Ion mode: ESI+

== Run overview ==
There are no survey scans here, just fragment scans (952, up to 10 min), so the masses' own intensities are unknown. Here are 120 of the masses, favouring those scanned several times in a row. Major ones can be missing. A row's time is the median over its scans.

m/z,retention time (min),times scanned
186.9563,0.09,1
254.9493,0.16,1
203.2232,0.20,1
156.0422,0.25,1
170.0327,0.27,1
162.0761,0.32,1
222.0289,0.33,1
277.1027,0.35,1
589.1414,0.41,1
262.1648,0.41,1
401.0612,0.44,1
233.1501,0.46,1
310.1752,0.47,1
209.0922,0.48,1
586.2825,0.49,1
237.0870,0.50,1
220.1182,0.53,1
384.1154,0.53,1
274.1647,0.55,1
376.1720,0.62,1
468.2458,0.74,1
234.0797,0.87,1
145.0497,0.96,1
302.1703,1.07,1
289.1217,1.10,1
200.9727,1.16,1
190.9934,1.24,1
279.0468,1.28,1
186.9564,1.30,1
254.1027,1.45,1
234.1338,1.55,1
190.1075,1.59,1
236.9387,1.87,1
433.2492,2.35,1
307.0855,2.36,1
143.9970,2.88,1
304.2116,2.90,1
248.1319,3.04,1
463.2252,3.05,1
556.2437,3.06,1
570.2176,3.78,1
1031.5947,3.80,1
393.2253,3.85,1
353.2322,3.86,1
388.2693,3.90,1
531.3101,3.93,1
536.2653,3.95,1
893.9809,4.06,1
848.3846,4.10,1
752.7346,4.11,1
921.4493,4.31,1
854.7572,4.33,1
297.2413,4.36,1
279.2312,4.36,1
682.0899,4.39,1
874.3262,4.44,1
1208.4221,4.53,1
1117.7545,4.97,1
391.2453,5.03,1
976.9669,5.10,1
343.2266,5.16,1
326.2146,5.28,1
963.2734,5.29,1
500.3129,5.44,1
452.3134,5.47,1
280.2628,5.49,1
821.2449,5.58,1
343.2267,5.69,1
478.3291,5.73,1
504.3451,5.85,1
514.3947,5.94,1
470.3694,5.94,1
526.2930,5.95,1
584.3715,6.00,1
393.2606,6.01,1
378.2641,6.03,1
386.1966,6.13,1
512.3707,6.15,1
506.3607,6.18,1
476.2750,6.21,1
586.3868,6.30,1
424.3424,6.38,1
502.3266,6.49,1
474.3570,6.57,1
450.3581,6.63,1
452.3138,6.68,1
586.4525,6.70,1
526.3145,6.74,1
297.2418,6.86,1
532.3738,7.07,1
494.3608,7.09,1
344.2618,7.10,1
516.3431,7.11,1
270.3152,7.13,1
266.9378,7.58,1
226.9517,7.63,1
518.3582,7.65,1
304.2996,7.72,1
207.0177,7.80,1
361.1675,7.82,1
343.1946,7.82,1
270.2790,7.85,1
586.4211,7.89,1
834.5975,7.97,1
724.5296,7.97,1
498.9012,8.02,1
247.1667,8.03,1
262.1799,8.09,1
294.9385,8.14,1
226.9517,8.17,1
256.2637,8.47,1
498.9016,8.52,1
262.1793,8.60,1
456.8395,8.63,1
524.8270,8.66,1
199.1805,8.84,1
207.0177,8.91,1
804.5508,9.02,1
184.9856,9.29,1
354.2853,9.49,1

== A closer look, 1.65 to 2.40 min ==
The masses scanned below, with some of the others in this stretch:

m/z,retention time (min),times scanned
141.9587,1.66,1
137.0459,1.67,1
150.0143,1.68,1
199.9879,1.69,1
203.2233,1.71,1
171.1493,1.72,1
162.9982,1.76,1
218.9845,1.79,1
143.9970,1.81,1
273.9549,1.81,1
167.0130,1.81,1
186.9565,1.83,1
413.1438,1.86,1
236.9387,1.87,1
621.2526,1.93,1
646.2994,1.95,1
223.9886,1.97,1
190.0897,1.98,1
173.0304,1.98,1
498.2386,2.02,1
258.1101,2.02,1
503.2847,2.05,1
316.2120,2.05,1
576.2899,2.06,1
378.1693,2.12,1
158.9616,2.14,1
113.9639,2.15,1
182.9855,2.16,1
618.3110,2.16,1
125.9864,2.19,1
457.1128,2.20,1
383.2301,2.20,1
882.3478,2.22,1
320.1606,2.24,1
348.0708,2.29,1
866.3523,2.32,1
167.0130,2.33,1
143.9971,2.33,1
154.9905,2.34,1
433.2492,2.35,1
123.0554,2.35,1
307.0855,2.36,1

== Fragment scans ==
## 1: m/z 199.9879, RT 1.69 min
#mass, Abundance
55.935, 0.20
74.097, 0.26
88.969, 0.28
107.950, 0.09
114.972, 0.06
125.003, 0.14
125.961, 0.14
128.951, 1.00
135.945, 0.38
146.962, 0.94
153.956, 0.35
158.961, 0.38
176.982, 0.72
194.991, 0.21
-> Reads as inorganic or metal-containing ion.

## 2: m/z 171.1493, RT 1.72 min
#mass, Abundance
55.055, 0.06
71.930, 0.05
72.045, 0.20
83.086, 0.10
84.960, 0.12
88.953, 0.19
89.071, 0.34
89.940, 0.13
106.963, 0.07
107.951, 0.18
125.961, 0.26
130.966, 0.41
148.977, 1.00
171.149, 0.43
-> Tentative composition C9H19N2O+. Some main peaks are unassigned, so the spectrum may be mixed.

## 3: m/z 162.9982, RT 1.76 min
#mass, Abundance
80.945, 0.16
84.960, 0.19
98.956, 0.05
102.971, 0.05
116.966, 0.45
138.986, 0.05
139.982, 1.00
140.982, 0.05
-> Reads as inorganic or metal-containing ion. A better scan would help confirm this.

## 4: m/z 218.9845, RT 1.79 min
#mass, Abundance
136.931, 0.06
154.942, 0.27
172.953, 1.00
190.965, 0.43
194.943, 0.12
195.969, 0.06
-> Reads as inorganic or metal-containing ion.

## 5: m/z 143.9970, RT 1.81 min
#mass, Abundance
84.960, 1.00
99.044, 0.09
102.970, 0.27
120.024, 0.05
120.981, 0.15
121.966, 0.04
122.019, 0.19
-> Reads as inorganic or metal-containing ion.

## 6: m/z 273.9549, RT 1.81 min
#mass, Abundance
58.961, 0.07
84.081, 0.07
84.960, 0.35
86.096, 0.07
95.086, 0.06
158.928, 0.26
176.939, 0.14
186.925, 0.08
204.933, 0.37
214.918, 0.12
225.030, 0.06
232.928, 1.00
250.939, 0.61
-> Reads as inorganic or metal-containing ion.

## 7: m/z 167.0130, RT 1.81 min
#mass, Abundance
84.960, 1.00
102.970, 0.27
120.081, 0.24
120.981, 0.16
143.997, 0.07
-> Probably not a sample metabolite as such: calcium adduct ion, CaC5H7N2O2+.

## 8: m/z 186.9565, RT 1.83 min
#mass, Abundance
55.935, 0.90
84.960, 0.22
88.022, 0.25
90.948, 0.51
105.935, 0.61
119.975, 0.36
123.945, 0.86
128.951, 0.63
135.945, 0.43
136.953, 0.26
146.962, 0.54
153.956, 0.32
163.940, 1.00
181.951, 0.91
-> Reads as inorganic or metal-containing ion.

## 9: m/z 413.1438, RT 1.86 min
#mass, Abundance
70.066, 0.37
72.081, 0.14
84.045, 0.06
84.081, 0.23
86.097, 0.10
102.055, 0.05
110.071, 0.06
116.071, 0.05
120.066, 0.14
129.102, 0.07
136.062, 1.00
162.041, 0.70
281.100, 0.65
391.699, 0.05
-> Likely N6-Threonylcarbamoyladenosine, CC(O)C(NC(=O)Nc1ncnc2c1ncn2C1OC(CO)C(O)C1O)C(=O)O (C15H20N6O8, [M+H]+). Class: Purine nucleosides.
Peak assignments: 70.066 C4H8N+; 72.081 C4H10N+; 84.045 C4H6NO+; 84.081 C5H10N+; 86.097 C5H12N+; 102.055 C4H8NO2+; 110.071 C5H8N3+; 116.071 C5H10NO2+; 120.066 C4H10NO3+ from *NC(C(=O)O)C(C)O; 129.102 C6H13N2O+; 136.062 C5H6N5+ protonated adenine; 162.041 C6H4N5O+; 281.100 C10H13N6O4+ from *n1cnc2c(NC(=O)NC(C(=O)O)C(C)O)ncnc21
Ranked candidates for C15H20N6O8 [M+H]+: 73% N6-Threonylcarbamoyladenosine, CC(O)C(NC(=O)Nc1ncnc2c1ncn2C1OC(CO)C(O)C1O)C(=O)O; 27% other

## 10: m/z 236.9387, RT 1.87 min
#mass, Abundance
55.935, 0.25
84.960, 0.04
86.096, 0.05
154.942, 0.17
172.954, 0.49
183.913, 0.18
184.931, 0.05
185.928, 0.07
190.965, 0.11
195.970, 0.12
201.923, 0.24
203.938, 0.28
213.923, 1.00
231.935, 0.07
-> Reads as inorganic or metal-containing ion.

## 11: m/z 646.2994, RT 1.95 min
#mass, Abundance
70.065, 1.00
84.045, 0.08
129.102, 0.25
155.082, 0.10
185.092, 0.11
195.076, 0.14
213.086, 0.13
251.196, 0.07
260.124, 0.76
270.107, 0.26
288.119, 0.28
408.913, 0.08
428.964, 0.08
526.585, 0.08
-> By mass alone: 155.082 C7H11N2O2+, 84.045 C4H6NO+, 70.065 C4H8N+. Possible markers: 70.065 (proline immonium). Formula: undetermined. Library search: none.

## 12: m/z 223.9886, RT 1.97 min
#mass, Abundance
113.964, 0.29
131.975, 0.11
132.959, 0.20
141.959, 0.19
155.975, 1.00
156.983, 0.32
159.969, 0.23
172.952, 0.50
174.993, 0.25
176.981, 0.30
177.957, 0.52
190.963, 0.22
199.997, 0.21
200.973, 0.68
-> Reads as inorganic or metal-containing ion.

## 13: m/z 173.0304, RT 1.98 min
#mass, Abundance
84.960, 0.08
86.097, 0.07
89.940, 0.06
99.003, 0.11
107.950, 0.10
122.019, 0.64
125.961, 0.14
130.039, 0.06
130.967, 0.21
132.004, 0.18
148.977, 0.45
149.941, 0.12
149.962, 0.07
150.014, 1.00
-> Reads as inorganic or metal-containing ion.

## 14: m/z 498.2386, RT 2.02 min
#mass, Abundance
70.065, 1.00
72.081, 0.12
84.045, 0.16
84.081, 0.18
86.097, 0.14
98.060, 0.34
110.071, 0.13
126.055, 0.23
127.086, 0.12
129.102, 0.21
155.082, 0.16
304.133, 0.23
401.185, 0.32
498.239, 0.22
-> By mass alone: 155.082 C7H11N2O2+, 129.102 C6H13N2O+, 126.055 C6H8NO2+, 110.071 C5H8N3+, 98.060 C5H8NO+, 86.097 C5H12N+, 84.081 C5H10N+, 84.045 C4H6NO+, 72.081 C4H10N+, 70.065 C4H8N+. Possible markers: 84.081 (lysine or pipecolate immonium), 84.045 (glutamate or glutamine fragment), 70.065 (proline immonium). Tentative formulas, best first: C30H32N3O4+, score 0.32; C22H36N5O6S+, score 0.12. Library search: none.

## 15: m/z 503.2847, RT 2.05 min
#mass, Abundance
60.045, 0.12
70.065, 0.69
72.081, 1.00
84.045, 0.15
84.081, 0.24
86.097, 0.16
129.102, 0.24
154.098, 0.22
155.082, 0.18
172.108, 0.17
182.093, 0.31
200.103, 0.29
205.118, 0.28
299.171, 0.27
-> Tentative composition C21H39N6O8+.
Peak assignments: 60.045 C2H6NO+; 70.065 C4H8N+; 72.081 C4H10N+; 84.045 C4H6NO+; 84.081 C5H10N+; 86.097 C5H12N+; 129.102 C6H13N2O+; 154.098 C7H12N3O+; 155.082 C7H11N2O2+; 172.108 C7H14N3O2+; 182.093 C8H12N3O2+; 200.103 C8H14N3O3+; 205.118 C8H17N2O4+
Ranked candidates for C21H38N6O8 [M+H]+: 15% CC(NC(=O)C(N)CCC(N)=O)C(=O)NC(C(=O)NC(CO)C(=O)NC(C(=O)O)C(C)C)C(C)C (in silico); 85% other

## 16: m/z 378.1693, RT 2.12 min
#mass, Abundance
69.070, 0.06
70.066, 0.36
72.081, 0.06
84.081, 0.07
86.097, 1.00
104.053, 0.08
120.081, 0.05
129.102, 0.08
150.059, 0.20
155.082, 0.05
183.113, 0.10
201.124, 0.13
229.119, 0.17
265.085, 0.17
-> Likely formula C15H27N3O6S ([M+H]+, ion C15H28N3O6S+).
Peak assignments: 69.070 C5H9+; 70.066 C4H8N+; 72.081 C4H10N+; 84.081 C5H10N+; 86.097 C5H12N+; 104.053 C4H10NS+; 120.081 C8H10N+; 129.102 C6H13N2O+; 150.059 C5H12NO2S+; 155.082 C7H11N2O2+; 183.113 C9H15N2O2+ loss of C6H13NO4S; 201.124 C9H17N2O3+ loss of C6H11NO3S; 229.119 C10H17N2O4+ loss of C5H11NO2S; 265.085 C9H17N2O5S+ loss of C6H11NO
Ranked candidates for C15H27N3O6S [M+H]+: 50% Ile-Asp-Met, CCC(C)C(N)C(=O)NC(CC(=O)O)C(=O)NC(CCSC)C(=O)O; 50% other

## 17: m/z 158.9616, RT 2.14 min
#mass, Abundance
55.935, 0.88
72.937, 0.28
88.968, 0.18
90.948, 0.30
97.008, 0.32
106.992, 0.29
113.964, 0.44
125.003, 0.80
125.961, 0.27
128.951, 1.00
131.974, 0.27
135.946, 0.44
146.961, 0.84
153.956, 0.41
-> Reads as salt cluster ion.

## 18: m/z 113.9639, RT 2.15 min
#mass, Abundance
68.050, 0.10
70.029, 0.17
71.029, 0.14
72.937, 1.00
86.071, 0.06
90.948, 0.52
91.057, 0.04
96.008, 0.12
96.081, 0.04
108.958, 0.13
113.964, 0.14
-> Probably not a sample metabolite as such: iron adduct ion, FeC2H4NO+.

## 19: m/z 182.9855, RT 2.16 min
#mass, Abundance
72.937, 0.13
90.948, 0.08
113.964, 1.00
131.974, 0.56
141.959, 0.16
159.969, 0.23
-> Reads as inorganic or metal-containing ion.

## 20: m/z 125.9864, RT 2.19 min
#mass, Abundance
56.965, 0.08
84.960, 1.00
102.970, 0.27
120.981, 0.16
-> Probably not a sample metabolite as such: calcium adduct ion, CaC3H4NO2+.

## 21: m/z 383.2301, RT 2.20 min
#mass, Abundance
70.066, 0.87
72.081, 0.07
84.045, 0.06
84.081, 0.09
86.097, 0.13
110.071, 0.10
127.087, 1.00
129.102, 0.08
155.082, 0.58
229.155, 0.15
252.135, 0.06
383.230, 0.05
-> Likely formula C18H30N4O5 ([M+H]+, ion C18H31N4O5+). Class: Polypeptides.
Peak assignments: 70.066 C4H8N+; 72.081 C4H10N+; 84.045 C4H6NO+; 84.081 C5H10N+; 86.097 C5H12N+; 110.071 C5H8N3+; 127.087 C6H11N2O+; 129.102 C6H13N2O+; 155.082 C7H11N2O2+; 229.155 C11H21N2O3+ loss of C7H10N2O2; 252.135 C12H18N3O3+ loss of C6H13NO2; 383.230 C18H31N4O5+ (precursor)
Ranked candidates for C18H30N4O5 [M+H]+: 10% CC(C)CC(NC(=O)C1CCCN1C(=O)C1CCCN1C(=O)CN)C(=O)O (in silico); 6% CCC(C)C(NC(=O)C1CCCN1C(=O)C1CCCN1C(=O)CN)C(=O)O (in silico); 84% other

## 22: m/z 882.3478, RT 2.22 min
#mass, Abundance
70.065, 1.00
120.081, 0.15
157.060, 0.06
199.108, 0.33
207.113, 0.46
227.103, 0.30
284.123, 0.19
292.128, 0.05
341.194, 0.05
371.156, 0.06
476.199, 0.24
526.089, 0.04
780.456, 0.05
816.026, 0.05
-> By mass alone: 120.081 C8H10N+, 70.065 C4H8N+. Possible markers: 70.065 (proline immonium). Formula: undetermined. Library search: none.

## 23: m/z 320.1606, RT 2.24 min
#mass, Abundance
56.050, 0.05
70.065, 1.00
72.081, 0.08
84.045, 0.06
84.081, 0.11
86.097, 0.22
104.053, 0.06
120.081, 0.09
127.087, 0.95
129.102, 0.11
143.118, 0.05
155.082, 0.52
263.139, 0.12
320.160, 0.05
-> Tentatively Gly-Phe-Pro, NCC(=O)NC(Cc1ccccc1)C(=O)N1CCCC1C(=O)O or a related isomer (C16H21N3O4, [M+H]+).
Peak assignments: 56.050 C3H6N+; 70.065 C4H8N+; 72.081 C4H10N+; 84.045 C4H6NO+; 84.081 C5H10N+; 86.097 C5H12N+; 120.081 C8H10N+; 127.087 C6H11N2O+ loss of C10H11NO3; 129.102 C6H13N2O+ loss of C10H9NO3; 143.118 C7H15N2O+ loss of C9H7NO3; 155.082 C7H11N2O2+ loss of C9H11NO2; 263.139 C14H19N2O3+ loss of C2H3NO; 320.160 C16H22N3O4+ (precursor)
Ranked candidates for C16H21N3O4 [M+H]+: 34% Gly-Phe-Pro, NCC(=O)NC(Cc1ccccc1)C(=O)N1CCCC1C(=O)O; 15% Gly-Pro-Phe, NCC(=O)N1CCCC1C(=O)NC(Cc1ccccc1)C(=O)O; 51% other

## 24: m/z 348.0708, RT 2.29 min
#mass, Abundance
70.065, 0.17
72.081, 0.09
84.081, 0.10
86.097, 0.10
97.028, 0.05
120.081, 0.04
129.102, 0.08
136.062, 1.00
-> Tentatively adenosine 5'-monophosphate, Nc1ncnc2c1ncn2C1OC(COP(=O)(O)O)C(O)C1O (C10H14N5O7P, [M+H]+). Class: Purine nucleotides.
Peak assignments: 70.065 C4H8N+; 72.081 C4H10N+; 84.081 C5H10N+; 86.097 C5H12N+; 97.028 C5H5O2+; 120.081 C8H10N+; 129.102 C6H13N2O+; 136.062 C5H6N5+
Ranked candidates for C10H14N5O7P [M+H]+: 62% adenosine 5'-monophosphate, Nc1ncnc2c1ncn2C1OC(COP(=O)(O)O)C(O)C1O; 3% 2'-Adenylic acid, Nc1ncnc2c1ncn2C1OC(CO)C(O)C1OP(=O)(O)O; 35% other

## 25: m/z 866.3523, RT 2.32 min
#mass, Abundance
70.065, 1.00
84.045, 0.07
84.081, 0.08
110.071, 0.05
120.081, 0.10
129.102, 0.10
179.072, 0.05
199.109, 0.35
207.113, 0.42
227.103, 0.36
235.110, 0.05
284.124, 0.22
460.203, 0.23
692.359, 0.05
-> Tentative composition C36H52N9O16+. Class: Polypeptides.
Peak assignments: 70.065 C4H8N+; 84.045 C4H6NO+; 84.081 C5H10N+; 110.071 C5H8N3+; 120.081 C8H10N+; 129.102 C6H13N2O+; 199.109 C9H15N2O3+; 207.113 C11H15N2O2+; 227.103 C10H15N2O4+; 284.124 C12H18N3O5+
Ranked candidates for C36H51N9O16 [M+H]+: 16% CC(NC(=O)C(CO)NC(=O)CNC(=O)C(CCC(=O)O)NC(=O)C1CCCN1C(=O)C(CC(=O)O)NC(=O)CNC(=O)C(Cc1ccccc1)NC(=O)C(N)CO)C(=O)O (in silico); 84% other

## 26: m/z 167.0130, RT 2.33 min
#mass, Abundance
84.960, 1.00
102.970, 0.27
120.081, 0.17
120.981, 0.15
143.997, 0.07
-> Probably not a sample metabolite as such: calcium adduct ion, CaC5H7N2O2+.

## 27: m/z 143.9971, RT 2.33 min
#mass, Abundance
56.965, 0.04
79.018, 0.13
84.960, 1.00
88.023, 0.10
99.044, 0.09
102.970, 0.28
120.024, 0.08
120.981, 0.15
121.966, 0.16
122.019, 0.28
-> Reads as inorganic or metal-containing ion.

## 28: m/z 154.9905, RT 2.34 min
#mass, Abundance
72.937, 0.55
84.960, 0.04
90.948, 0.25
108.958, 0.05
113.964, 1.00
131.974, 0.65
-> Reads as inorganic or metal-containing ion.

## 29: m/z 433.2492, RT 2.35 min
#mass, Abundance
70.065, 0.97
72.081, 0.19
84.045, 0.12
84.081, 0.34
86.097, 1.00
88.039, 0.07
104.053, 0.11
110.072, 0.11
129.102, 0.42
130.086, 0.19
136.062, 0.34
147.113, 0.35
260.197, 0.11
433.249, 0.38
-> Likely formula C19H36N4O5S ([M+H]+, ion C19H37N4O5S+). Class: Polypeptides.
Peak assignments: 70.065 C4H8N+; 72.081 C4H10N+; 84.045 C4H6NO+; 84.081 C5H10N+; 86.097 C5H12N+; 88.039 C3H6NO2+; 104.053 C4H10NS+; 110.072 C5H8N3+; 129.102 C6H13N2O+; 130.086 C6H12NO2+; 147.113 C6H15N2O2+; 260.197 C12H26N3O3+ loss of C7H11NO2S; 433.249 C19H37N4O5S+ (precursor)

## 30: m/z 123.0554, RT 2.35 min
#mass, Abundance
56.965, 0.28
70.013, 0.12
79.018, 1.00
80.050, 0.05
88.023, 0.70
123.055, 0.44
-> Likely formula C6H6N2O ([M+H]+, ion C6H7N2O+).

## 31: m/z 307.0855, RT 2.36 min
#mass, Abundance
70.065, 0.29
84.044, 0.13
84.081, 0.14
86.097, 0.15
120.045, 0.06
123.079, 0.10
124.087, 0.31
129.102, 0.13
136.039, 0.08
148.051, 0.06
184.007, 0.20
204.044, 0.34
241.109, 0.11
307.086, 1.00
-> Tentatively Cc1cc(C)nc(NS(=O)(=O)c2ccc(NC=O)cc2)n1 or a related isomer (C13H14N4O3S, [M+H]+). Class: Benzene and substituted derivatives.
Peak assignments: 70.065 C4H8N+; 84.044 C4H6NO+; 84.081 C5H10N+; 120.045 C7H6NO+ loss of C6H9N3O2S; 123.079 C6H9N3+•; 124.087 C6H10N3+ loss of C7H5NO3S; 136.039 C7H6NO2+ loss of C6H9N3OS; 148.051 C7H6N3O+ loss of C6H9NO2S; 184.007 C7H6NO3S+ loss of C6H9N3; 204.044 C6H10N3O3S+ loss of C7H5N; 241.109 C13H13N4O+ loss of H2O2S; 307.086 C13H15N4O3S+ (precursor)
Ranked candidates for C13H14N4O3S [M+H]+: 41% Cc1cc(C)nc(NS(=O)(=O)c2ccc(NC=O)cc2)n1; 8% formylsulfamethin, Cc1cc(NS(=O)(=O)c2ccc(NC=O)cc2)nc(C)n1; 3% C=Nc1ccc(S(=O)(=O)Nc2nc(C)cc(C)n2)cc1O (in silico); 48% other

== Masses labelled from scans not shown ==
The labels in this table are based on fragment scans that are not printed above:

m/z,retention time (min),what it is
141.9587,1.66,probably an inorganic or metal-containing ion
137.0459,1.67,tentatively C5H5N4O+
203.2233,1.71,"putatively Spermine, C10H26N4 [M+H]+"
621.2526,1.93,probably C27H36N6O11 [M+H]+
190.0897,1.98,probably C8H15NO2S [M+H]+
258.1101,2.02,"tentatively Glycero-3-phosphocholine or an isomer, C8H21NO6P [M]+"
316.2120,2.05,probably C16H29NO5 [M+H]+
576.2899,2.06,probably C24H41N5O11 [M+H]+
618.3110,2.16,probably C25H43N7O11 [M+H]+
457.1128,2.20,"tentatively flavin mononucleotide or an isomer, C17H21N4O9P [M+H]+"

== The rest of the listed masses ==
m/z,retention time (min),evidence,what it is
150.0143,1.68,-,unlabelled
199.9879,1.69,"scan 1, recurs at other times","probably an inorganic or metal-containing ion (perhaps background, or a peak's tail)"
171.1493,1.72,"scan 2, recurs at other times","tentatively C9H19N2O+ (the spectrum may be mixed) (perhaps background, or a peak's tail)"
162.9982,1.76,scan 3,probably an inorganic or metal-containing ion
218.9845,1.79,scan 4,probably an inorganic or metal-containing ion
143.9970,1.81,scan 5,probably an inorganic or metal-containing ion
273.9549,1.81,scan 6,probably an inorganic or metal-containing ion
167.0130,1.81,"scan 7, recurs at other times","probably a calcium adduct ion (perhaps background, or a peak's tail)"
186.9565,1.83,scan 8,probably an inorganic or metal-containing ion
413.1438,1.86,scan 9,"likely N6-Threonylcarbamoyladenosine, C15H20N6O8 [M+H]+"
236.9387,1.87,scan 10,probably an inorganic or metal-containing ion
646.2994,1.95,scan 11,unlabelled
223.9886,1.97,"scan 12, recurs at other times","probably an inorganic or metal-containing ion (perhaps background, or a peak's tail)"
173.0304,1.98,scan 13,probably an inorganic or metal-containing ion
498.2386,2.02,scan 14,unlabelled
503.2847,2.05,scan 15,tentatively C21H39N6O8+
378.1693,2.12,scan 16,probably C15H27N3O6S [M+H]+
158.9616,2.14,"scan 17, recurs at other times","probably a salt cluster ion (perhaps background, or a peak's tail)"
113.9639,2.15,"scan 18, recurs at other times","probably an iron adduct ion (perhaps background, or a peak's tail)"
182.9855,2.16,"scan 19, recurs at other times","probably an inorganic or metal-containing ion (perhaps background, or a peak's tail)"
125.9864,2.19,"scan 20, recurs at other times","probably a calcium adduct ion (perhaps background, or a peak's tail)"
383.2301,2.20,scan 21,probably C18H30N4O5 [M+H]+
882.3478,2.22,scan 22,unlabelled
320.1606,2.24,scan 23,"tentatively Gly-Phe-Pro or an isomer, C16H21N3O4 [M+H]+"
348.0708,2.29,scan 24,"tentatively adenosine 5'-monophosphate, C10H14N5O7P [M+H]+"
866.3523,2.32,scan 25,tentatively C36H52N9O16+
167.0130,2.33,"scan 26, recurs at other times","probably a calcium adduct ion (perhaps background, or a peak's tail)"
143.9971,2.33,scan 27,probably an inorganic or metal-containing ion
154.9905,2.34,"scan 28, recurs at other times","probably an inorganic or metal-containing ion (perhaps background, or a peak's tail)"
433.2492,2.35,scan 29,probably C19H36N4O5S [M+H]+
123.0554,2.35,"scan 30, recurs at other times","probably C6H6N2O [M+H]+ (perhaps background, or a peak's tail)"
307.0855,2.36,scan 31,"tentatively Cc1cc(C)nc(NS(=O)(=O)c2ccc(NC=O)cc2)n1 or an isomer, C13H14N4O3S [M+H]+"